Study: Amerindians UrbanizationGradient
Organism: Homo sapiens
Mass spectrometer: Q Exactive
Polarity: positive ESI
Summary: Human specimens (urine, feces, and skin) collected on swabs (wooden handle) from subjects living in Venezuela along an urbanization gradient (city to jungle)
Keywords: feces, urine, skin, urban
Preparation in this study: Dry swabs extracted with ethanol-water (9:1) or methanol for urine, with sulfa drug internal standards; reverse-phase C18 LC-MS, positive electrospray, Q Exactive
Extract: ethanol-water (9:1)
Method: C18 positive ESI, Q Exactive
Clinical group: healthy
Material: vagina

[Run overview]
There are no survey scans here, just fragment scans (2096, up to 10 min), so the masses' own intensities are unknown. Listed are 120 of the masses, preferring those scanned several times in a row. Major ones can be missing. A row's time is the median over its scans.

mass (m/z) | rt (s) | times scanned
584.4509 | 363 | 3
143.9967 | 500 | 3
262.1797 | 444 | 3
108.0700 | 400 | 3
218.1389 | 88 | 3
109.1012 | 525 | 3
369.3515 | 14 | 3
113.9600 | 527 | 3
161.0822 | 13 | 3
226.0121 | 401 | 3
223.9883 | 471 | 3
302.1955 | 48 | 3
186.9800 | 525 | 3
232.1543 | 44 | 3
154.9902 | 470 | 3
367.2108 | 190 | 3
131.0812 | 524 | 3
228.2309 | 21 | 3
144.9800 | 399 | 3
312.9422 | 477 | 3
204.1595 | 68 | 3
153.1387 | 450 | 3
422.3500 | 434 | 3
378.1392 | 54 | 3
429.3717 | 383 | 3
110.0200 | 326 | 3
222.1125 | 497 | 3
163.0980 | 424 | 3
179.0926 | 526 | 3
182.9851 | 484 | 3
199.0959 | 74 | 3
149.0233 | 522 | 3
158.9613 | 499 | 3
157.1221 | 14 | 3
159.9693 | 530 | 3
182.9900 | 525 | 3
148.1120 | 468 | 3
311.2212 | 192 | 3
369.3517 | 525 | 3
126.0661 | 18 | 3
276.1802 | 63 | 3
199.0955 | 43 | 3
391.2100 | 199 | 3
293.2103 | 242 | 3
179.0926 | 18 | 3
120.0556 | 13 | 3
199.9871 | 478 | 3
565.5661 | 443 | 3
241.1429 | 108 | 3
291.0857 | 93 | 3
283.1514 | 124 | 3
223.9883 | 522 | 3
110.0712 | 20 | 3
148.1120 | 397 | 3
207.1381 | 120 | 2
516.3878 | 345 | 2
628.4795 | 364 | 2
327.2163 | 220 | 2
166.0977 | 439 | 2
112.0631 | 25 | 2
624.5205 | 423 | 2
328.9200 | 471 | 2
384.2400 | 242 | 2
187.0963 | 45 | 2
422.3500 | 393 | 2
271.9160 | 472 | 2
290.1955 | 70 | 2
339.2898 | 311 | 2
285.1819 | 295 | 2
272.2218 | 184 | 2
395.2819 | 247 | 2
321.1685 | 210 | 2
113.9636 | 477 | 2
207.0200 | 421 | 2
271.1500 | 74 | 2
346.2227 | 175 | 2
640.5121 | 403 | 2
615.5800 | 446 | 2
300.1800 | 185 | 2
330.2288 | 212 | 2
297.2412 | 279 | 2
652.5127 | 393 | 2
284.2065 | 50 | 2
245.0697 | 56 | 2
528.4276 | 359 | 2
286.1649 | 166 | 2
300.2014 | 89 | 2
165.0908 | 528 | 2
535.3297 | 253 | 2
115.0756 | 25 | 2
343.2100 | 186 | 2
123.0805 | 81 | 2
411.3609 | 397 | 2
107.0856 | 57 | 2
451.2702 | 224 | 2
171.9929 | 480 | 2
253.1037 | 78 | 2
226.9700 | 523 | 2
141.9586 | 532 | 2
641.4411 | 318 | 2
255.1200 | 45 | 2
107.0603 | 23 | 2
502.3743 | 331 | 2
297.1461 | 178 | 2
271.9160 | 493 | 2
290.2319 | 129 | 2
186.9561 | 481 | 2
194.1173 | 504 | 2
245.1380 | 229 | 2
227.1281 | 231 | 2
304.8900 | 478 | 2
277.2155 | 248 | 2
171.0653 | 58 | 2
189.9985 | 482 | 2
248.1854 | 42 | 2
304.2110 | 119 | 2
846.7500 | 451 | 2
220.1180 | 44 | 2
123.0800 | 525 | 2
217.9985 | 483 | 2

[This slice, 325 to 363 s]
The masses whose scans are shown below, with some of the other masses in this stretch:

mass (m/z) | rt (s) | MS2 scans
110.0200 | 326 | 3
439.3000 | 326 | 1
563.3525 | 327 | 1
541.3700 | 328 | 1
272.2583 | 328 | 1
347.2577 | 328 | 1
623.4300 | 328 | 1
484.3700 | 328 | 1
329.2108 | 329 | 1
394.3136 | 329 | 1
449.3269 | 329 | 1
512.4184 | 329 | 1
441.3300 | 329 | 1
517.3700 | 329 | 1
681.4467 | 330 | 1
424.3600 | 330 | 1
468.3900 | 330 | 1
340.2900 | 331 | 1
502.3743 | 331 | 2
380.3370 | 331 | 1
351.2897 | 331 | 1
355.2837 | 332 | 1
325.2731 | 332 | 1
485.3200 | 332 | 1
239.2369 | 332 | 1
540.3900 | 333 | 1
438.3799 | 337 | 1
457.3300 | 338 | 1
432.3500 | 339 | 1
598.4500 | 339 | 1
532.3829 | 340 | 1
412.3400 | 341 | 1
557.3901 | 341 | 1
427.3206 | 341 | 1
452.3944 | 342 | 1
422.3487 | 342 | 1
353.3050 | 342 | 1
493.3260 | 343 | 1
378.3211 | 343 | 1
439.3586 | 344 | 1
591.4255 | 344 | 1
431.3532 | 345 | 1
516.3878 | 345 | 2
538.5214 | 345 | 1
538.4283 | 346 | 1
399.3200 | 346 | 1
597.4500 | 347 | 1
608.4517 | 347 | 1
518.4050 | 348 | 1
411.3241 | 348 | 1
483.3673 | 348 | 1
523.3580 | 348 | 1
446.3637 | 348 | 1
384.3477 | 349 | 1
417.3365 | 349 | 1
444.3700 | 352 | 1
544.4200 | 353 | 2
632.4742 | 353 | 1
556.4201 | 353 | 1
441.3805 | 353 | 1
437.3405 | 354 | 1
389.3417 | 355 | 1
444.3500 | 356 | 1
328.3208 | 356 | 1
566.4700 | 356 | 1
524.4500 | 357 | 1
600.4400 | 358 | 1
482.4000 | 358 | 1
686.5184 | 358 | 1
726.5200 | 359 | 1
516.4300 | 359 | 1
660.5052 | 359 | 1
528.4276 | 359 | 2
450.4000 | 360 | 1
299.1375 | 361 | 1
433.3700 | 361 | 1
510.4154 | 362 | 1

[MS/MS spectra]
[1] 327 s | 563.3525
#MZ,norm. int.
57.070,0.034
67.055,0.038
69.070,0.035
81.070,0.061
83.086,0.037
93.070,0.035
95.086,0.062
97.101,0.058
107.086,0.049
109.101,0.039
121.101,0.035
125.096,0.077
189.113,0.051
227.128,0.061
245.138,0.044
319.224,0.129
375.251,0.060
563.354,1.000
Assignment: Tentative composition C30H52NaO8+.
Assigned peaks: 57.070 = C4H9+; 67.055 = C5H7+; 69.070 = C5H9+; 81.070 = C6H9+; 83.086 = C6H11+; 93.070 = C7H9+; 95.086 = C7H11+; 97.101 = C7H13+; 107.086 = C8H11+; 109.101 = C8H13+; 189.113 = C9H17O4+; 227.128 = C12H19O4+; 245.138 = C12H21O5+; 319.224 = C18H32NaO3+; 375.251 = C21H36NaO4+ (C9H16O4 lost); 563.354 = C30H52NaO8+ (precursor)

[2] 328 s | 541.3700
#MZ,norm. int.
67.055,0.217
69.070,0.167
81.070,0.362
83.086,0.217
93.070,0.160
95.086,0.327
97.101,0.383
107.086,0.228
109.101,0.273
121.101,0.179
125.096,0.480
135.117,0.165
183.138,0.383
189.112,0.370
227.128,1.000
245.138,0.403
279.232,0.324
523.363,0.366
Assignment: Tentative composition C30H53O8+.
Assigned peaks: 67.055 = C5H7+; 69.070 = C5H9+; 81.070 = C6H9+; 83.086 = C6H11+; 93.070 = C7H9+; 95.086 = C7H11+; 97.101 = C7H13+; 107.086 = C8H11+; 109.101 = C8H13+; 135.117 = C10H15+; 183.138 = C11H19O2+; 189.112 = C9H17O4+; 227.128 = C12H19O4+; 245.138 = C12H21O5+; 279.232 = C18H31O2+; 523.363 = C30H51O7+ (H2O lost)

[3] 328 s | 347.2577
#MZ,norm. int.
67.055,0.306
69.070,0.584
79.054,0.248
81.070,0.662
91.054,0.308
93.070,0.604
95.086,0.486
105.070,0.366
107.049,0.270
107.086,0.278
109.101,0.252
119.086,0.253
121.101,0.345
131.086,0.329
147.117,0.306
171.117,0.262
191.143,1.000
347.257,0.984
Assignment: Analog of FA 20:4; mass difference +42.0106, +C2H2O. That gives C22H34O3 ([M+H]+). The formula is firmer than the structure.
Assigned peaks: 67.055 = C5H7+; 69.070 = C5H9+; 79.054 = C6H7+; 81.070 = C6H9+; 91.054 = C7H7+; 93.070 = C7H9+; 95.086 = C7H11+; 105.070 = C8H9+; 107.086 = C8H11+; 109.101 = C8H13+; 119.086 = C9H11+; 131.086 = C10H11+; 147.117 = C11H15+; 171.117 = C13H15+ (C9H20O3 lost); 191.143 = C13H19O+ (C9H16O2 lost); 347.257 = C22H35O3+ (precursor)

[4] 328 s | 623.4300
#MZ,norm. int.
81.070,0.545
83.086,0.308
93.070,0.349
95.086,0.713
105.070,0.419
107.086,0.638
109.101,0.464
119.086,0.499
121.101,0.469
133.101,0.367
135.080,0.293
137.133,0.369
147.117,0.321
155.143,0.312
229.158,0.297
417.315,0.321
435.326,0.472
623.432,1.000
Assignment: Tentative formulas, best first: C39H59O6+ 0.85. The first would be C39H58O6 as [M+H]+. Under C39H59O6+: fragments: 435.326 C30H43O2+, 417.315 C30H41O+, 229.158 C16H21O+, 155.143 C10H19O+, 147.117 C11H15+, 137.133 C10H17+, 119.086 C9H11+, 109.101 C8H13+, 107.086 C8H11+, 105.070 C8H9+, 95.086 C7H11+, 93.070 C7H9+, 83.086 C6H11+, 81.070 C6H9+.

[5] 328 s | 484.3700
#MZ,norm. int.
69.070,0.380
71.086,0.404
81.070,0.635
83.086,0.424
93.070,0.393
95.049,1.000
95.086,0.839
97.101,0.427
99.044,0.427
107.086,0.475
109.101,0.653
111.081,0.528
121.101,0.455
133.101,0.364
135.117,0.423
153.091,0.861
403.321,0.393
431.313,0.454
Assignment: By mass alone: 135.117 C10H15+, 111.081 C7H11O+, 109.101 C8H13+, 107.086 C8H11+, 99.044 C5H7O2+, 97.101 C7H13+, 95.086 C7H11+, 95.049 C6H7O+, 93.070 C7H9+, 83.086 C6H11+, 81.070 C6H9+, 71.086 C5H11+, 69.070 C5H9+.

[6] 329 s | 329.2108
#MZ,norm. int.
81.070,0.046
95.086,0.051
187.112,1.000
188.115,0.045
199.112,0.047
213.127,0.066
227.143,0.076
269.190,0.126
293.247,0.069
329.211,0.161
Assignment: Tentatively methyl 7-oxodehydroabietate, COC(=O)C1(C)CCCC2(C)c3ccc(C(C)C)cc3C(=O)CC12 or a related isomer (C21H28O3, [M+H]+). Class: Prenol lipids.
Ranked candidates for C21H28O3 [M+H]+: methyl 7-oxodehydroabietate, COC(=O)C1(C)CCCC2(C)c3ccc(C(C)C)cc3C(=O)CC12, p=36%; COC(=O)C1(C)CCCC2(C)c3cc(O)c(C(C)C)cc3C=CC12, p=6%; C=C(C)c1cc(O)cc2c1CCC1C(C)(C(=O)OC)CCCC21C, p=5%; not listed, p=53%
Assigned peaks: 81.070 = C6H9+; 95.086 = C7H11+; 187.112 = C13H15O+ (C8H14O2 lost); 199.112 = C14H15O+ (C7H14O2 lost); 213.127 = C15H17O+ (C6H12O2 lost); 227.143 = C16H19O+ (C5H10O2 lost); 269.190 = C19H25O+ (C2H4O2 lost); 329.211 = C21H29O3+ (precursor)

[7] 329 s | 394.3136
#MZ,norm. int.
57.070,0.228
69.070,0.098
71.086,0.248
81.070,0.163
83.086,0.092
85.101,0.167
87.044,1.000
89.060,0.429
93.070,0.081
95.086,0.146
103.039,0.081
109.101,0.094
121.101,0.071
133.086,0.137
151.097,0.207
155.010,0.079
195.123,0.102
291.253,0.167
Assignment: Tentative composition C20H44NO6+.
Ranked candidates for C20H40O6 [M+NH4]+: methyl 3-[2-[2-(2-decoxyethoxy)ethoxy]ethoxy]propanoate, CCCCCCCCCCOCCOCCOCCOCCC(=O)OC, p=27%; 4-[2-[2-(2-decoxyethoxy)ethoxy]ethoxy]butanoic acid, CCCCCCCCCCOCCOCCOCCOCCCC(=O)O, p=3%; not listed, p=70%
Assigned peaks: 57.070 = C4H9+; 69.070 = C5H9+; 71.086 = C5H11+; 81.070 = C6H9+; 83.086 = C6H11+; 85.101 = C6H13+; 87.044 = C4H7O2+; 89.060 = C4H9O2+; 93.070 = C7H9+; 95.086 = C7H11+; 103.039 = C4H7O3+; 109.101 = C8H13+; 151.097 = C6H15O4+; 195.123 = C8H19O5+ (C12H25NO lost); 291.253 = C16H35O4+ (C4H9NO2 lost)

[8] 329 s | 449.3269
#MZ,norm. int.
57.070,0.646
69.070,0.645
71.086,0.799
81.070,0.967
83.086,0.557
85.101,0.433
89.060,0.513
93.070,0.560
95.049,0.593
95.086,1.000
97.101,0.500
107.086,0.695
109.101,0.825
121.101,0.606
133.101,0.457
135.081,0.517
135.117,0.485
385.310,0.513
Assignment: Tentative composition C27H45O5+. A better scan would help confirm this.
Assigned peaks: 57.070 = C4H9+; 69.070 = C5H9+; 71.086 = C5H11+; 81.070 = C6H9+; 83.086 = C6H11+; 85.101 = C6H13+; 93.070 = C7H9+; 95.049 = C6H7O+; 95.086 = C7H11+; 97.101 = C7H13+; 107.086 = C8H11+; 109.101 = C8H13+; 135.117 = C10H15+; 385.310 = C26H41O2+ (CH2O2 + H2O lost)

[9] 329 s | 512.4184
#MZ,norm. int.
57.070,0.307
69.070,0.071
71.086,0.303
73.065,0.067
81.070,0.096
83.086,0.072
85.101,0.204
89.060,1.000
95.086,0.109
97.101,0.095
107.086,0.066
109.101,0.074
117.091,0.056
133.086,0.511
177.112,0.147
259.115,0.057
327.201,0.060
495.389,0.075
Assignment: Tentatively Dodecylheptaglycol, CCCCCCCCCCCCOCCOCCOCCOCCOCCOCCOCCO or a related isomer (C26H54O8, [M+NH4]+). Class: Organooxygen compounds.
Assigned peaks: 57.070 = C4H9+; 69.070 = C5H9+; 71.086 = C5H11+; 73.065 = C4H9O+; 81.070 = C6H9+; 83.086 = C6H11+; 85.101 = C6H13+; 89.060 = C4H9O2+; 95.086 = C7H11+; 97.101 = C7H13+; 107.086 = C8H11+; 109.101 = C8H13+; 117.091 = C6H13O2+; 177.112 = C8H17O4+; 327.201 = C14H31O8+ (C12H27N lost); 495.389 = C26H55O8+ (NH3 lost)

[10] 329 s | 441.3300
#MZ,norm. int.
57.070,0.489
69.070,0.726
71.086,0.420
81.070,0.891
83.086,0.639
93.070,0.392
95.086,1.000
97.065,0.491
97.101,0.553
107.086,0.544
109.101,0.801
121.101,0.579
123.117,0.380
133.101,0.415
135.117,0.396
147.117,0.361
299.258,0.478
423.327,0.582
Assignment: Tentative formulas, best first: C24H45N2O5+ 0.14. By mass alone: 147.117 C11H15+, 135.117 C10H15+, 123.117 C9H15+, 109.101 C8H13+, 107.086 C8H11+, 97.101 C7H13+, 97.065 C6H9O+, 95.086 C7H11+, 93.070 C7H9+, 83.086 C6H11+, 81.070 C6H9+, 71.086 C5H11+, 69.070 C5H9+, 57.070 C4H9+.

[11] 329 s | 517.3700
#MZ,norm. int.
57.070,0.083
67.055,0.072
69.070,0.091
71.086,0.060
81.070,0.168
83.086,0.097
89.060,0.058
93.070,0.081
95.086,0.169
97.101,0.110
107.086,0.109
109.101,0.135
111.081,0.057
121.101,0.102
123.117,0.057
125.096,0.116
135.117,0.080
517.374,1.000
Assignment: Tentative composition C28H53O8+. A better scan would help confirm this.
Assigned peaks: 57.070 = C4H9+; 67.055 = C5H7+; 69.070 = C5H9+; 71.086 = C5H11+; 81.070 = C6H9+; 83.086 = C6H11+; 93.070 = C7H9+; 95.086 = C7H11+; 97.101 = C7H13+; 107.086 = C8H11+; 109.101 = C8H13+; 111.081 = C7H11O+; 123.117 = C9H15+; 135.117 = C10H15+; 517.374 = C28H53O8+ (precursor)

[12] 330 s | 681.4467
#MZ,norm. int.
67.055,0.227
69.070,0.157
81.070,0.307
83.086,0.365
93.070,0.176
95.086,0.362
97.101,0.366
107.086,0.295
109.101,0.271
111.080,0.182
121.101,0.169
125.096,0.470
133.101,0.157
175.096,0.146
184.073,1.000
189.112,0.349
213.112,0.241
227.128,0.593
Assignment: Tentative formulas, best first: C40H61N2O7+ 0.10. By mass alone: 109.101 C8H13+, 107.086 C8H11+, 97.101 C7H13+, 95.086 C7H11+, 93.070 C7H9+, 83.086 C6H11+, 81.070 C6H9+, 69.070 C5H9+, 67.055 C5H7+.

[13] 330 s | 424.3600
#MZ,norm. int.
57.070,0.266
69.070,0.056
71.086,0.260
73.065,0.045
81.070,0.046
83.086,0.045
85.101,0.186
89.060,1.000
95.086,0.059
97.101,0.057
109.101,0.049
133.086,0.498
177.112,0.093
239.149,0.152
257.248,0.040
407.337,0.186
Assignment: Tentatively Laureth-5, CCCCCCCCCCCCOCCOCCOCCOCCOCCO or a related isomer (C22H46O6, [M+NH4]+). Class: Organooxygen compounds.
Assigned peaks: 57.070 = C4H9+; 69.070 = C5H9+; 71.086 = C5H11+; 73.065 = C4H9O+; 81.070 = C6H9+; 83.086 = C6H11+; 85.101 = C6H13+; 95.086 = C7H11+; 97.101 = C7H13+; 109.101 = C8H13+; 239.149 = C10H23O6+ (C12H27N lost); 407.337 = C22H47O6+ (NH3 lost)

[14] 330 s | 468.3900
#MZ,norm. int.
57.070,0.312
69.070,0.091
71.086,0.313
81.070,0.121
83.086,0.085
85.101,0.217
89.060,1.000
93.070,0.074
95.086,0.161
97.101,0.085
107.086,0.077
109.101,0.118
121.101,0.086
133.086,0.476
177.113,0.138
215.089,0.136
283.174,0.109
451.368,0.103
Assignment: Tentatively Hexaethylene glycol monododecyl ether, CCCCCCCCCCCCOCCOCCOCCOCCOCCOCCO or a related isomer (C24H50O7, [M+NH4]+). Class: Organooxygen compounds.
Assigned peaks: 57.070 = C4H9+; 69.070 = C5H9+; 71.086 = C5H11+; 81.070 = C6H9+; 83.086 = C6H11+; 85.101 = C6H13+; 93.070 = C7H9+; 95.086 = C7H11+; 97.101 = C7H13+; 107.086 = C8H11+; 109.101 = C8H13+; 283.174 = C12H27O7+ (C12H27N lost)

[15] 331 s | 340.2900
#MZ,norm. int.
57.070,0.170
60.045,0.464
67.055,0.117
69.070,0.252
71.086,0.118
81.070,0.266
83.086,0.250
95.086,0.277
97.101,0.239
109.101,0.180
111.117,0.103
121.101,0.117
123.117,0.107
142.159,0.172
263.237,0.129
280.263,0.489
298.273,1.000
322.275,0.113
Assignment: By mass alone: 123.117 C9H15+, 111.117 C8H15+, 109.101 C8H13+, 97.101 C7H13+, 95.086 C7H11+, 83.086 C6H11+, 81.070 C6H9+, 71.086 C5H11+, 69.070 C5H9+, 67.055 C5H7+, 60.045 C2H6NO+, 57.070 C4H9+.

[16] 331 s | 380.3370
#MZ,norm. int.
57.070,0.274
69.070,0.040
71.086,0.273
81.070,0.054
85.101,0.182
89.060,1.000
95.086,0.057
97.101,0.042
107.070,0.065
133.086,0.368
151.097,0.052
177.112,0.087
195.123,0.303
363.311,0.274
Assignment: Likely 3,6,9,12-Tetraoxatetracosan-1-ol, CCCCCCCCCCCCOCCOCCOCCOCCO or a close isomer (C20H42O5, [M+NH4]+). Class: Organooxygen compounds.
Assigned peaks: 57.070 = C4H9+; 69.070 = C5H9+; 71.086 = C5H11+; 81.070 = C6H9+; 85.101 = C6H13+; 95.086 = C7H11+; 97.101 = C7H13+; 107.070 = C4H11O3+; 151.097 = C6H15O4+; 195.123 = C8H19O5+ (C12H27N lost); 363.311 = C20H43O5+ (NH3 lost)

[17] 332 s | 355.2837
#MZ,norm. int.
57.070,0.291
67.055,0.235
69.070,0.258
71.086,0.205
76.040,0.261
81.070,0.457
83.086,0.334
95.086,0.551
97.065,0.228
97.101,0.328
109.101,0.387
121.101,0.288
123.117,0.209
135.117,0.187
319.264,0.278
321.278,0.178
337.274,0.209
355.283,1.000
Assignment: The ion is C21H39O4+.
Assigned peaks: 57.070 = C4H9+; 67.055 = C5H7+; 69.070 = C5H9+; 71.086 = C5H11+; 81.070 = C6H9+; 83.086 = C6H11+; 95.086 = C7H11+; 97.065 = C6H9O+; 97.101 = C7H13+; 109.101 = C8H13+; 123.117 = C9H15+; 135.117 = C10H15+; 319.264 = C21H35O2+ (2 H2O lost); 337.274 = C21H37O3+ (H2O lost); 355.283 = C21H39O4+ (precursor)

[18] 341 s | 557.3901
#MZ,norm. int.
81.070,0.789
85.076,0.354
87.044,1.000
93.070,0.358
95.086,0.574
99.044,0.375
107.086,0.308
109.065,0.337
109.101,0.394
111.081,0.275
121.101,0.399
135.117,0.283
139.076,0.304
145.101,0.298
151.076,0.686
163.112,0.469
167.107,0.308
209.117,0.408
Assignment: Tentative formulas, best first: C27H57O11+ 0.35. By mass alone: 163.112 C11H15O+, 145.101 C11H13+, 135.117 C10H15+, 111.081 C7H11O+, 109.101 C8H13+, 109.065 C7H9O+, 107.086 C8H11+, 99.044 C5H7O2+, 95.086 C7H11+, 93.070 C7H9+, 87.044 C4H7O2+, 85.076 C4H9N2+, 81.070 C6H9+.

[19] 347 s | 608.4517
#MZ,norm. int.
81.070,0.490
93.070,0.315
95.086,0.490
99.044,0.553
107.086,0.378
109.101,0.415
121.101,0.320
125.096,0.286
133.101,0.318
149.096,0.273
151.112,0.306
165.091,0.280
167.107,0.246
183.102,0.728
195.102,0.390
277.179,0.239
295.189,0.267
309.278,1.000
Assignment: C35H62NO7+; most likely C35H58O7 as [M+NH4]+. No structure assigned. A better scan would help confirm this.
Assigned peaks: 81.070 = C6H9+; 93.070 = C7H9+; 95.086 = C7H11+; 99.044 = C5H7O2+; 107.086 = C8H11+; 109.101 = C8H13+; 149.096 = C10H13O+; 151.112 = C10H15O+; 165.091 = C10H13O2+; 167.107 = C10H15O2+; 183.102 = C10H15O3+; 195.102 = C11H15O3+; 277.179 = C17H25O3+; 295.189 = C17H27O4+; 309.278 = C20H37O2+

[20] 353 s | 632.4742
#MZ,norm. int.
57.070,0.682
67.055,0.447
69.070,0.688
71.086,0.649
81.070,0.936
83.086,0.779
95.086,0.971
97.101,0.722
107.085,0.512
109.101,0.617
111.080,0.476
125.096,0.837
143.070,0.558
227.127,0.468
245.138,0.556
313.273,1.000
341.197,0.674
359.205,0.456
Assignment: The ion is C34H66NO9+.
Assigned peaks: 57.070 = C4H9+; 67.055 = C5H7+; 69.070 = C5H9+; 71.086 = C5H11+; 81.070 = C6H9+; 83.086 = C6H11+; 95.086 = C7H11+; 97.101 = C7H13+; 107.085 = C8H11+; 109.101 = C8H13+; 111.080 = C7H11O+; 143.070 = C7H11O3+; 227.127 = C12H19O4+; 245.138 = C12H21O5+; 313.273 = C19H37O3+; 341.197 = C18H29O6+; 359.205 = C18H31O7+

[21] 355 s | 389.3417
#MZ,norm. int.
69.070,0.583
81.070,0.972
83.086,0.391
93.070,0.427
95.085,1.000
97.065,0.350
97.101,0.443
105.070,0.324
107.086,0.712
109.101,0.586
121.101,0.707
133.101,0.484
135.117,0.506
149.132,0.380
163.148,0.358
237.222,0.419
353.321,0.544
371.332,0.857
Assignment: The ion is C26H45O2+.
Assigned peaks: 69.070 = C5H9+; 81.070 = C6H9+; 83.086 = C6H11+; 93.070 = C7H9+; 95.085 = C7H11+; 97.065 = C6H9O+; 97.101 = C7H13+; 105.070 = C8H9+; 107.086 = C8H11+; 109.101 = C8H13+; 135.117 = C10H15+; 149.132 = C11H17+; 163.148 = C12H19+; 237.222 = C16H29O+ (C10H16O lost); 353.321 = C26H41+ (2 H2O lost); 371.332 = C26H43O+ (H2O lost)

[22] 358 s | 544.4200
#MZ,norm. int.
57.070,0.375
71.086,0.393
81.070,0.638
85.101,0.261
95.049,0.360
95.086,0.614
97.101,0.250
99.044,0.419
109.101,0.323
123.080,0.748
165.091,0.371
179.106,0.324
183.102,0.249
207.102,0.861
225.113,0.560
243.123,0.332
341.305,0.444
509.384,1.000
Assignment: C30H58NO7+; most likely C30H54O7 as [M+NH4]+. No structure assigned.
Assigned peaks: 57.070 = C4H9+; 71.086 = C5H11+; 81.070 = C6H9+; 85.101 = C6H13+; 95.049 = C6H7O+; 95.086 = C7H11+; 97.101 = C7H13+; 99.044 = C5H7O2+; 109.101 = C8H13+; 165.091 = C10H13O2+; 179.106 = C11H15O2+; 183.102 = C10H15O3+; 207.102 = C12H15O3+; 225.113 = C12H17O4+; 243.123 = C12H19O5+; 341.305 = C21H41O3+; 509.384 = C30H53O6+ (H2O + NH3 lost)

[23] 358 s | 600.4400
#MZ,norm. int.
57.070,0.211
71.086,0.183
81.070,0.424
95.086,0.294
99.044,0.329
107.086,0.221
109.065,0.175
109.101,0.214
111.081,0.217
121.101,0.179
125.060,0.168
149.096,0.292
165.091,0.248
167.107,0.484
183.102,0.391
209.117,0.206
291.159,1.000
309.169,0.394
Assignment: Tentative formulas, best first: C33H63NO6P+ 0.22. By mass alone: 149.096 C10H13O+, 125.060 C7H9O2+, 111.081 C7H11O+, 109.101 C8H13+, 107.086 C8H11+, 95.086 C7H11+, 81.070 C6H9+, 71.086 C5H11+, 57.070 C4H9+.

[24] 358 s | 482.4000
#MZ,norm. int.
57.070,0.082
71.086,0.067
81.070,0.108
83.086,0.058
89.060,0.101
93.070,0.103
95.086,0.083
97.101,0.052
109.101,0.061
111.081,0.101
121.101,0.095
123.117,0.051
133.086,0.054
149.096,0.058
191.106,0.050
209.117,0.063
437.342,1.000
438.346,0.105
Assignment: Tentative composition C32H52NO2+. Another ion of the same compound would help confirm this.
Assigned peaks: 57.070 = C4H9+; 71.086 = C5H11+; 81.070 = C6H9+; 83.086 = C6H11+; 93.070 = C7H9+; 95.086 = C7H11+; 97.101 = C7H13+; 109.101 = C8H13+; 111.081 = C7H11O+; 123.117 = C9H15+; 149.096 = C10H13O+; 191.106 = C12H15O2+; 437.342 = C30H45O2+ (C2H7N lost)

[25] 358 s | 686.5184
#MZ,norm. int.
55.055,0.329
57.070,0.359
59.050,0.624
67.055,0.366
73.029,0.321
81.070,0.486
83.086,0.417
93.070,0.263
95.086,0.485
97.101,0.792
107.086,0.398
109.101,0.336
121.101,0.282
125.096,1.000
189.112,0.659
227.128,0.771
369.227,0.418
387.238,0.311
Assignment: Tentative composition C38H72NO9+.
Assigned peaks: 55.055 = C4H7+; 57.070 = C4H9+; 59.050 = C3H7O+; 67.055 = C5H7+; 73.029 = C3H5O2+; 81.070 = C6H9+; 83.086 = C6H11+; 93.070 = C7H9+; 95.086 = C7H11+; 97.101 = C7H13+; 107.086 = C8H11+; 109.101 = C8H13+; 189.112 = C9H17O4+; 227.128 = C12H19O4+; 369.227 = C20H33O6+; 387.238 = C20H35O7+

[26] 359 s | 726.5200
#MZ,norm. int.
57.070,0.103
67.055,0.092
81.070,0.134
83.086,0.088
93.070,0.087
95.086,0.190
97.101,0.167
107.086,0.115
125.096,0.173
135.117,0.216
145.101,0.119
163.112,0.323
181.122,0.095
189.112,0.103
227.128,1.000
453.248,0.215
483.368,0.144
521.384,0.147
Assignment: C40H72NO10+; most likely C40H68O10 as [M+NH4]+. No structure assigned.
Assigned peaks: 57.070 = C4H9+; 67.055 = C5H7+; 81.070 = C6H9+; 83.086 = C6H11+; 93.070 = C7H9+; 95.086 = C7H11+; 97.101 = C7H13+; 107.086 = C8H11+; 135.117 = C10H15+; 145.101 = C11H13+; 163.112 = C11H15O+; 181.122 = C11H17O2+; 189.112 = C9H17O4+; 227.128 = C12H19O4+; 453.248 = C24H37O8+; 483.368 = C28H51O6+; 521.384 = C31H53O6+

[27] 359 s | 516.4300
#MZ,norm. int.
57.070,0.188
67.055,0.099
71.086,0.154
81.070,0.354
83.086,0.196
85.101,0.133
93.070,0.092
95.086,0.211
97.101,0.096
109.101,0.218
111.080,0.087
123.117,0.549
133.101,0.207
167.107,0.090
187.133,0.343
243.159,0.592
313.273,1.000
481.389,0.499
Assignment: By mass alone: 123.117 C9H15+, 109.101 C8H13+, 97.101 C7H13+, 95.086 C7H11+, 93.070 C7H9+, 85.101 C6H13+, 83.086 C6H11+, 81.070 C6H9+, 71.086 C5H11+, 67.055 C5H7+, 57.070 C4H9+.

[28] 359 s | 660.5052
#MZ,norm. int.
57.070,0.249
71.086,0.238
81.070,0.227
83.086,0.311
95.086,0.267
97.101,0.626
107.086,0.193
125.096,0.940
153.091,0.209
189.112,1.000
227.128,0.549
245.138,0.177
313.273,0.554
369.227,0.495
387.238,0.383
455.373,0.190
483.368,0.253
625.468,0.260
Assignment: Tentative composition C36H70NO9+.
Assigned peaks: 57.070 = C4H9+; 71.086 = C5H11+; 81.070 = C6H9+; 83.086 = C6H11+; 95.086 = C7H11+; 97.101 = C7H13+; 107.086 = C8H11+; 153.091 = C9H13O2+; 189.112 = C9H17O4+; 227.128 = C12H19O4+; 245.138 = C12H21O5+; 313.273 = C19H37O3+; 387.238 = C20H35O7+; 455.373 = C27H51O5+; 483.368 = C28H51O6+ (C8H19NO3 lost); 625.468 = C36H65O8+ (H2O + NH3 lost)

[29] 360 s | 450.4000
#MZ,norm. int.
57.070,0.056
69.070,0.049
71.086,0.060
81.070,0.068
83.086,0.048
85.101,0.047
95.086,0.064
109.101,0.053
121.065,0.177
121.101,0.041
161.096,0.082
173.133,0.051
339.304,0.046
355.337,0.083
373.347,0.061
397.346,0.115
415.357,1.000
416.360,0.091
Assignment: By mass alone: 173.133 C13H17+, 121.065 C8H9O+, 109.101 C8H13+, 95.086 C7H11+, 81.070 C6H9+, 71.086 C5H11+, 57.070 C4H9+.

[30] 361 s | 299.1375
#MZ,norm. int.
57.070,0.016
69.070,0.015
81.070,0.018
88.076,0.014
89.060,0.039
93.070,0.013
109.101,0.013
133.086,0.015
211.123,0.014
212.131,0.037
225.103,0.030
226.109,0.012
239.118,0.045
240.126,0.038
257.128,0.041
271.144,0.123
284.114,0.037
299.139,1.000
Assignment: C17H19N2O3+; most likely C17H18N2O3 as [M+H]+. No structure assigned.
Assigned peaks: 57.070 = C4H9+; 69.070 = C5H9+; 81.070 = C6H9+; 88.076 = C4H10NO+; 93.070 = C7H9+; 109.101 = C8H13+ (C9H6N2O3 lost); 211.123 = C14H15N2+ (C3H4O3 lost); 212.131 = C14H16N2+•; 225.103 = C14H13N2O+ (C3H6O2 lost); 239.118 = C15H15N2O+ (C2H4O2 lost); 240.126 = C15H16N2O+•; 257.128 = C15H17N2O2+ (C2H2O lost); 271.144 = C16H19N2O2+ (CO lost); 284.114 = C16H16N2O3+•; 299.139 = C17H19N2O3+ (precursor)

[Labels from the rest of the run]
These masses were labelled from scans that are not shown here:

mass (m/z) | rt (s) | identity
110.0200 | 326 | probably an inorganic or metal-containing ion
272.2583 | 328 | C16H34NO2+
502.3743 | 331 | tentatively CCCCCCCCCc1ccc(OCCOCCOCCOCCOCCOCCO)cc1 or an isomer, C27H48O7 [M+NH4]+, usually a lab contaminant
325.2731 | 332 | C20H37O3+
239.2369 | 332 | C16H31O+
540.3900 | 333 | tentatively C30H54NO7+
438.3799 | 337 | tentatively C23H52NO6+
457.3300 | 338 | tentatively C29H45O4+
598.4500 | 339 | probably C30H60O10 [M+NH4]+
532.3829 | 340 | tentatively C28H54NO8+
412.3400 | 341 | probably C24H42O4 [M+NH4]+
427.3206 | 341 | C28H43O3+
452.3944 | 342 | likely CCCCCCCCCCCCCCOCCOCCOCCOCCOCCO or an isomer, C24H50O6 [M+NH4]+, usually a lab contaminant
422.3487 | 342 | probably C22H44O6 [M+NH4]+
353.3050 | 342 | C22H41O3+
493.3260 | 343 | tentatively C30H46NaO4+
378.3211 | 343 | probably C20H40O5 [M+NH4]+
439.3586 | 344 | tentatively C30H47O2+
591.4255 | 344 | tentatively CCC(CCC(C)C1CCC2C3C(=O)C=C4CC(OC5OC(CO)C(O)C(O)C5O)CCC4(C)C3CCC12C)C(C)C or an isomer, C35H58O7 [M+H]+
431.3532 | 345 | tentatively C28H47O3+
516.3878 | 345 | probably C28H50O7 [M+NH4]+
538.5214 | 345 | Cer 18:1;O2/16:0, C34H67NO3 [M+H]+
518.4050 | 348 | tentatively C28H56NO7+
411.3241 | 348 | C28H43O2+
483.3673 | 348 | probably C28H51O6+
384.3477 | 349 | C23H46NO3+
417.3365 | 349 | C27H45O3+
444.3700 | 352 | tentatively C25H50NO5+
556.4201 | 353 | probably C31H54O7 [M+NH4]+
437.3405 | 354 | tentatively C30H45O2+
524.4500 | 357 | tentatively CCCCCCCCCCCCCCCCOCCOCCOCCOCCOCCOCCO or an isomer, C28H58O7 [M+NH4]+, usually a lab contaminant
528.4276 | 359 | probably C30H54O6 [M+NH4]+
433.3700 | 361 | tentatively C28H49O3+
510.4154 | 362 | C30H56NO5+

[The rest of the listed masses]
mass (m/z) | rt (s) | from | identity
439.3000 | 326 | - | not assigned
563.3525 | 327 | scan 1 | tentatively C30H52NaO8+
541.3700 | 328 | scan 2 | tentatively C30H53O8+
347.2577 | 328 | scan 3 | probably C22H34O3 [M+H]+
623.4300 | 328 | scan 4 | not assigned
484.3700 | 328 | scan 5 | not assigned
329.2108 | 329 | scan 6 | tentatively methyl 7-oxodehydroabietate or an isomer, C21H28O3 [M+H]+
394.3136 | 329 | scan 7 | tentatively C20H44NO6+
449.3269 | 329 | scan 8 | tentatively C27H45O5+
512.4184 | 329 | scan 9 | tentatively Dodecylheptaglycol or an isomer, C26H54O8 [M+NH4]+, usually a lab contaminant
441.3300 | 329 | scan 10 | not assigned
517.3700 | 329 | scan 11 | tentatively C28H53O8+
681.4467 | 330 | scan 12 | not assigned
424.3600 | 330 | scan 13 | tentatively Laureth-5 or an isomer, C22H46O6 [M+NH4]+, usually a lab contaminant
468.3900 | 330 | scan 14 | tentatively Hexaethylene glycol monododecyl ether or an isomer, C24H50O7 [M+NH4]+, usually a lab contaminant
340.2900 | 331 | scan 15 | not assigned
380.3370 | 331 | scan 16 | likely 3,6,9,12-Tetraoxatetracosan-1-ol or an isomer, C20H42O5 [M+NH4]+, usually a lab contaminant
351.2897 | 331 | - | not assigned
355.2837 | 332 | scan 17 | C21H39O4+
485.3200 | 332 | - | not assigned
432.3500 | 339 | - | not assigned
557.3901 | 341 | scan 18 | not assigned
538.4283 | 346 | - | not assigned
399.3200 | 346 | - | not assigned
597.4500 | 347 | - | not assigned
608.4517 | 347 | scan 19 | probably C35H58O7 [M+NH4]+
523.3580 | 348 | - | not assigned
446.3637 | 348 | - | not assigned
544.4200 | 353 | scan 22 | probably C30H54O7 [M+NH4]+
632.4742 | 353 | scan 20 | C34H66NO9+
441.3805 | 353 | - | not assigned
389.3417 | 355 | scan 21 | C26H45O2+
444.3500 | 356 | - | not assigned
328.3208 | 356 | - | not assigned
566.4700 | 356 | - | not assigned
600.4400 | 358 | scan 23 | not assigned
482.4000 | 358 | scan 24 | tentatively C32H52NO2+
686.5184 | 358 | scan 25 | tentatively C38H72NO9+
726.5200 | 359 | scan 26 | probably C40H68O10 [M+NH4]+
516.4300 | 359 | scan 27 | not assigned
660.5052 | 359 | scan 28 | tentatively C36H70NO9+
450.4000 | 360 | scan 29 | not assigned
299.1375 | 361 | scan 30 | probably C17H18N2O3 [M+H]+